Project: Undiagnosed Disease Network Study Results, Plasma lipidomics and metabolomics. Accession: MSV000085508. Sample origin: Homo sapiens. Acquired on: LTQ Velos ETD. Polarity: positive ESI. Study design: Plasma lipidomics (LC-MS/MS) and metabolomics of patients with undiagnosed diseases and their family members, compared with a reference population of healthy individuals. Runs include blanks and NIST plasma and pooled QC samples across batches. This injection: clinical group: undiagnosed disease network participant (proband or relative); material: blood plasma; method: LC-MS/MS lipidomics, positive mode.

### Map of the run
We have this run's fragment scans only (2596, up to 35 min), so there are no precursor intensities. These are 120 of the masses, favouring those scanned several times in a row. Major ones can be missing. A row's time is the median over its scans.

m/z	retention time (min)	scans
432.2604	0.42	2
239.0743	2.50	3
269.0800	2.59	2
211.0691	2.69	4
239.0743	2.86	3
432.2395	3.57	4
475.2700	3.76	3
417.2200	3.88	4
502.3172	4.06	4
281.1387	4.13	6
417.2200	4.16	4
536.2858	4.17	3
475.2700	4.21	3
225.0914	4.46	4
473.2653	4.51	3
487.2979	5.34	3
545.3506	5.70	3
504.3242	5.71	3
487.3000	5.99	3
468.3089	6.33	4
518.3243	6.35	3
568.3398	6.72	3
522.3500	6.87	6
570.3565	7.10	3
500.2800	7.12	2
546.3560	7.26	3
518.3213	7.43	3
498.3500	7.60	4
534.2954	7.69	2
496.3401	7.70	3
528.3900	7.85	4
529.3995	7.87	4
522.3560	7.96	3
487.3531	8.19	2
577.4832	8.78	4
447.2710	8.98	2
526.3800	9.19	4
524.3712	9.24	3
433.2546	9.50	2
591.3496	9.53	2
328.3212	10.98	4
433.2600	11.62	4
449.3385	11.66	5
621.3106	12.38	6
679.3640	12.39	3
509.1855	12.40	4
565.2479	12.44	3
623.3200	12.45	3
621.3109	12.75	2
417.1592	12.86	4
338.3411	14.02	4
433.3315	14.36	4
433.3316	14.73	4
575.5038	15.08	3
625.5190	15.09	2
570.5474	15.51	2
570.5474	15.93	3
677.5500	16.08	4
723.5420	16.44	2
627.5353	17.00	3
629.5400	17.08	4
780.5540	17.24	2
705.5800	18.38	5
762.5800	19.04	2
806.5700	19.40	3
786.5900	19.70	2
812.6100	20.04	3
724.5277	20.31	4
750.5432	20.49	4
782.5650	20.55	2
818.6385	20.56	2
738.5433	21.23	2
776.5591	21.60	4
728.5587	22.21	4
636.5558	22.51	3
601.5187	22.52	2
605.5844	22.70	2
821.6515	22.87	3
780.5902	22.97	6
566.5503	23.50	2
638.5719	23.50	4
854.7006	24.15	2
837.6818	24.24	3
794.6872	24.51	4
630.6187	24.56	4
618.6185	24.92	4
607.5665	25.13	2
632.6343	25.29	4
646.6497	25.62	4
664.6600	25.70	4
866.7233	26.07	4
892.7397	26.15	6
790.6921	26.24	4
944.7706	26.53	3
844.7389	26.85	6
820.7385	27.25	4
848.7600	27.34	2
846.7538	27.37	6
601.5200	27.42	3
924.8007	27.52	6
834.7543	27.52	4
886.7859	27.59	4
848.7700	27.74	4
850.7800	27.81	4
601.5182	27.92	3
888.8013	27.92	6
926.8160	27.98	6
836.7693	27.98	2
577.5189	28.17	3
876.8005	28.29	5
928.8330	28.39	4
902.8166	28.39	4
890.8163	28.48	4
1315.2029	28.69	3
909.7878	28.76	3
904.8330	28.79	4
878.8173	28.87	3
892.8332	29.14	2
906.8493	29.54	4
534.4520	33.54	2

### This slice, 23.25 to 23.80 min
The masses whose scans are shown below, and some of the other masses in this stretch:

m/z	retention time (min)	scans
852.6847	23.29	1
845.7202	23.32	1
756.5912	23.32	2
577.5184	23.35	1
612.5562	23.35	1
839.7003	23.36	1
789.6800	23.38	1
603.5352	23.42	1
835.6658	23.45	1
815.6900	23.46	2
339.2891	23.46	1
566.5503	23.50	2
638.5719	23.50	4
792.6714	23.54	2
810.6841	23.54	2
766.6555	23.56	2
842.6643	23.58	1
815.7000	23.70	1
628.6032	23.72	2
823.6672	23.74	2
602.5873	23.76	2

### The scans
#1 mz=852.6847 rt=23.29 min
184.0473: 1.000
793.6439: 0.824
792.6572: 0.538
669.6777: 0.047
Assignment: Best ion formula, uncertain: C50H95NO7P+. A better scan would help confirm this.

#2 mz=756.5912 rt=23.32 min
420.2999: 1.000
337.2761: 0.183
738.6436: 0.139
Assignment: Likely formula C43H82NO7P ([M+H]+, ion C43H83NO7P+).
Annotated peaks: m/z 337.2761 C24H35N+•

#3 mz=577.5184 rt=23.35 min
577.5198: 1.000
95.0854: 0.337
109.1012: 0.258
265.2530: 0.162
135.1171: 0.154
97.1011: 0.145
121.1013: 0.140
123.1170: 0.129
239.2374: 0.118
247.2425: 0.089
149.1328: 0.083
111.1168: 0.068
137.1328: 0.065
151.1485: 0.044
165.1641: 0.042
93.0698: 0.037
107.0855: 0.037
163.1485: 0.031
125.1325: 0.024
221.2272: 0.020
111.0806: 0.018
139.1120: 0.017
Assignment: The ion is C37H69O4+. Class: Glycerolipids.
Annotated peaks: m/z 93.0698 C7H9+; m/z 95.0854 C7H11+; m/z 97.1011 C7H13+; m/z 107.0855 C8H11+; m/z 109.1012 C8H13+; m/z 111.0806 C7H11O+; m/z 111.1168 C8H15+; m/z 121.1013 C9H13+; m/z 123.1170 C9H15+; m/z 125.1325 C9H17+; m/z 135.1171 C10H15+; m/z 137.1328 C10H17+; m/z 139.1120 C9H15O+; m/z 149.1328 C11H17+; m/z 151.1485 C11H19+; m/z 163.1485 C12H19+; m/z 165.1641 C12H21+; m/z 221.2272 C16H29+; m/z 239.2374 C16H31O+; m/z 247.2425 C18H31+; m/z 265.2530 C18H33O+; m/z 577.5198 C37H69O4+ (precursor)

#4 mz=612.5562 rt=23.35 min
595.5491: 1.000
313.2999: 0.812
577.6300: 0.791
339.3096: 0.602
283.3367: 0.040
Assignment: Best ion formula, uncertain: C37H74NO5+.

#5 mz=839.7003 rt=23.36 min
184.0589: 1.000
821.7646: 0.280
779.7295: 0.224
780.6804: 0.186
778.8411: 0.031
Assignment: Best ion formula, uncertain: C49H96N2O6P+. A better scan would help confirm this.

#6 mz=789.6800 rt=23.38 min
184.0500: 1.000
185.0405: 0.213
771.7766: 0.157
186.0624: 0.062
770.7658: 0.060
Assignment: Tentatively the lipid SM 40:0;O2 (C45H93N2O6P, [M+H]+). Another ion of the same compound would help confirm this.

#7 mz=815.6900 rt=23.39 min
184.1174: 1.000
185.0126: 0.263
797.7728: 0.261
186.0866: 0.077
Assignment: Best ion formula, uncertain: C47H94N2O6P+. The selected precursor is its M+2 isotope peak.

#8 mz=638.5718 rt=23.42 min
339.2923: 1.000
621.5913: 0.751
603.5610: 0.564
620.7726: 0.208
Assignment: Best ion formula, uncertain: C39H76NO5+.
Annotated peaks: m/z 339.2923 C24H37N+•; m/z 603.5610 C39H73NO3+•

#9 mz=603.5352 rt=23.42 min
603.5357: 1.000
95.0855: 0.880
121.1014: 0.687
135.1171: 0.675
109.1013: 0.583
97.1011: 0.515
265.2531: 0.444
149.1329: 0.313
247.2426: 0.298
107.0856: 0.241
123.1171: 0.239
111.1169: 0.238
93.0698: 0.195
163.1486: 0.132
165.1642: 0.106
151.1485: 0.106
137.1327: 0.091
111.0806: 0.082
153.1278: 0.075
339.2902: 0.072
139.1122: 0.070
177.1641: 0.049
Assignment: The ion is C39H71O4+. Class: Glycerolipids.
Annotated peaks: m/z 93.0698 C7H9+; m/z 95.0855 C7H11+; m/z 97.1011 C7H13+; m/z 107.0856 C8H11+; m/z 109.1013 C8H13+; m/z 111.0806 C7H11O+; m/z 111.1169 C8H15+; m/z 121.1014 C9H13+; m/z 123.1171 C9H15+; m/z 135.1171 C10H15+; m/z 137.1327 C10H17+; m/z 139.1122 C9H15O+; m/z 149.1329 C11H17+; m/z 151.1485 C11H19+; m/z 153.1278 C10H17O+; m/z 163.1486 C12H19+; m/z 165.1642 C12H21+; m/z 177.1641 C13H21+; m/z 247.2426 C18H31+; m/z 265.2531 C18H33O+; m/z 339.2902 C21H39O3+; m/z 603.5357 C39H71O4+ (precursor)

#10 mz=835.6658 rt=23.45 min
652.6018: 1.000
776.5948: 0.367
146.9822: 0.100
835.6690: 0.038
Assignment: [M+Na]+ of SM 42:2;O2, C47H93N2O6P.
Annotated peaks: m/z 146.9822 C2H5NaO4P+; m/z 776.5948 C44H84NNaO6P+; m/z 835.6690 C47H93N2NaO6P+ (precursor)

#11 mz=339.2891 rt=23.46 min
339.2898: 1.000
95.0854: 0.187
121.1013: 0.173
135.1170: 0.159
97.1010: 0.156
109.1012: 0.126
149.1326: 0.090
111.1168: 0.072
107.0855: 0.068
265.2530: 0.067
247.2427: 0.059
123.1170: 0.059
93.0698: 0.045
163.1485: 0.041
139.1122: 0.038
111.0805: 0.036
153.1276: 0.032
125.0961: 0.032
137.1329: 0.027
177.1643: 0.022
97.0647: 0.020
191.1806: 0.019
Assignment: The ion is C21H39O3+.
Annotated peaks: m/z 93.0698 C7H9+; m/z 95.0854 C7H11+; m/z 97.0647 C6H9O+; m/z 97.1010 C7H13+; m/z 107.0855 C8H11+; m/z 109.1012 C8H13+; m/z 111.0805 C7H11O+; m/z 111.1168 C8H15+; m/z 121.1013 C9H13+; m/z 123.1170 C9H15+; m/z 125.0961 C8H13O+; m/z 135.1170 C10H15+; m/z 137.1329 C10H17+; m/z 139.1122 C9H15O+; m/z 149.1326 C11H17+; m/z 153.1276 C10H17O+; m/z 163.1485 C12H19+; m/z 177.1643 C13H21+; m/z 247.2427 C18H31+; m/z 265.2530 C18H33O+; m/z 339.2898 C21H39O3+ (precursor)

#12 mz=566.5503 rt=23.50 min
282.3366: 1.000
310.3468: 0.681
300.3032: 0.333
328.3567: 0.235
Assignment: Best ion formula, uncertain: C36H72NO3+.
Annotated peaks: m/z 310.3468 C21H44N+; m/z 328.3567 C21H46NO+

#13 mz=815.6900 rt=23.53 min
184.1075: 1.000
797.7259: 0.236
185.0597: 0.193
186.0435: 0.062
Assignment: Best ion formula, uncertain: C47H94N2O6P+. The selected precursor is its M+2 isotope peak.

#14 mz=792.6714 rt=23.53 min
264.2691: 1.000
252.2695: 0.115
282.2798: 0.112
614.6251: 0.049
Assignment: Probably HexCer 42:2;O2, C48H91NO8, as [M+H-H2O]+.
Annotated peaks: m/z 252.2695 C17H34N+; m/z 264.2691 C18H34N+; m/z 282.2798 C18H36NO+; m/z 614.6251 C42H80NO+

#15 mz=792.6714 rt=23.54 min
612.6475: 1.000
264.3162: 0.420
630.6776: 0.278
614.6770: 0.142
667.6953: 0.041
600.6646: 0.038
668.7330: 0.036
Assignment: Probably HexCer 42:2;O2, C48H91NO8, as [M+H-H2O]+. A better scan would help confirm this.
Annotated peaks: m/z 612.6475 C43H82N+

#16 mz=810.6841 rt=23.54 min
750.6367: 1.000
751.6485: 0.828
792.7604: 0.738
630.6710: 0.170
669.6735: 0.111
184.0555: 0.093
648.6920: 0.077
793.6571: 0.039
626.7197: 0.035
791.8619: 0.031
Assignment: Best ion formula, uncertain: C48H92NO8+. A better scan would help confirm this.
Annotated peaks: m/z 669.6735 C43H89O4+; m/z 750.6367 C46H86O7+•; m/z 751.6485 C46H87O7+

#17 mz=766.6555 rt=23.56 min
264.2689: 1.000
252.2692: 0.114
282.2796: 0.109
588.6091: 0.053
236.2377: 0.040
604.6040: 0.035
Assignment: Likely formula C46H89NO8 ([M+H-H2O]+, ion C46H88NO7+). Class: Sphingolipids.
Annotated peaks: m/z 236.2377 C16H30N+; m/z 252.2692 C17H34N+; m/z 264.2689 C18H34N+; m/z 282.2796 C18H36NO+; m/z 588.6091 C40H78NO+

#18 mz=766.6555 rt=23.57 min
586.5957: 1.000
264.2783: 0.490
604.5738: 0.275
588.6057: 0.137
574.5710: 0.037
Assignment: The ion is C46H88NO7+. A better scan would help confirm this.

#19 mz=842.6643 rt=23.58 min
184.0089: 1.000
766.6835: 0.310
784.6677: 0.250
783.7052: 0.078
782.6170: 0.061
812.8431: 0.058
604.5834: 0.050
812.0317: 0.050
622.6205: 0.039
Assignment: Best ion formula, uncertain: C48H93NO8P+. A better scan would help confirm this.

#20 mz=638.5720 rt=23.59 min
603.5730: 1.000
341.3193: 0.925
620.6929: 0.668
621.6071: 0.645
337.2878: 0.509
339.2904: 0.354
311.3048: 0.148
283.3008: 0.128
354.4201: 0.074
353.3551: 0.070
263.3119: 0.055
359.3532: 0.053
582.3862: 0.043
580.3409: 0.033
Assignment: Best ion formula, uncertain: C39H76NO5+.

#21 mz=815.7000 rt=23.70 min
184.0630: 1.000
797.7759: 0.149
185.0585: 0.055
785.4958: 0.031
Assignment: Best ion formula, uncertain: C47H96N2O6P+.

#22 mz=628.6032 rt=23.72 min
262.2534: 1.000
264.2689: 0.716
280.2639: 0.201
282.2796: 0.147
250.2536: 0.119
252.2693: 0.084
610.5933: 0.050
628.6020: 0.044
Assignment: Lipid: Cer 42:3;O2 (C42H79NO3, [M+H-H2O]+).
Annotated peaks: m/z 250.2536 C17H32N+; m/z 252.2693 C17H34N+; m/z 262.2534 C18H32N+; m/z 264.2689 C18H34N+; m/z 280.2639 C18H34NO+; m/z 282.2796 C18H36NO+; m/z 610.5933 C42H76NO+; m/z 628.6020 C42H78NO2+ (precursor)

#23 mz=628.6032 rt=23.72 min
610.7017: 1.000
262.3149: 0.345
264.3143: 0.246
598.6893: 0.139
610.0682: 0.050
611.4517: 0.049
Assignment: The ion is C42H78NO2+. A better scan would help confirm this. Much of the strong signal is not assigned to this ion.

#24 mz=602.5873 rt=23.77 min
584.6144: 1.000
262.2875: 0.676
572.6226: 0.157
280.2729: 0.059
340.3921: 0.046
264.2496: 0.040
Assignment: The ion is C40H76NO2+. A better scan would help confirm this. Much of the strong signal is not assigned to this ion.

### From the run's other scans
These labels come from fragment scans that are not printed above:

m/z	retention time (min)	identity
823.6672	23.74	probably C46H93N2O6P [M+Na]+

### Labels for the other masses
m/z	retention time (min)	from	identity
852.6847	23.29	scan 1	tentatively C50H95NO7P+
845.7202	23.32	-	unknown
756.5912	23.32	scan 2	probably C43H82NO7P [M+H]+
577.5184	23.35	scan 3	C37H69O4+
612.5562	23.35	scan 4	tentatively C37H74NO5+
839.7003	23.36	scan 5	tentatively C49H96N2O6P+
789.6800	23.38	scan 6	tentatively SM 40:0;O2, C45H93N2O6P [M+H]+
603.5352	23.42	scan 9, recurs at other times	C39H71O4+ (perhaps background, or a peak's tail)
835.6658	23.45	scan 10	SM 42:2;O2, C47H93N2O6P [M+Na]+
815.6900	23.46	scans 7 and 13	perhaps an isotope peak of C47H94N2O6P+
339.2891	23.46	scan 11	C21H39O3+
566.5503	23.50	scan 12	tentatively C36H72NO3+
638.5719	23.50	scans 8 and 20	tentatively C39H76NO5+
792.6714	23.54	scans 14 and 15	likely HexCer 42:2;O2, C48H91NO8 [M+H-H2O]+
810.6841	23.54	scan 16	tentatively C48H92NO8+
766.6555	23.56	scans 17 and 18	probably C46H89NO8 [M+H-H2O]+
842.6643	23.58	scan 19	tentatively C48H93NO8P+
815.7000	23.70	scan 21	tentatively C47H96N2O6P+
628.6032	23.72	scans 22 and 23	Cer 42:3;O2, C42H79NO3 [M+H-H2O]+
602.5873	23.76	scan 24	probably C40H76NO2+ (the spectrum may be mixed)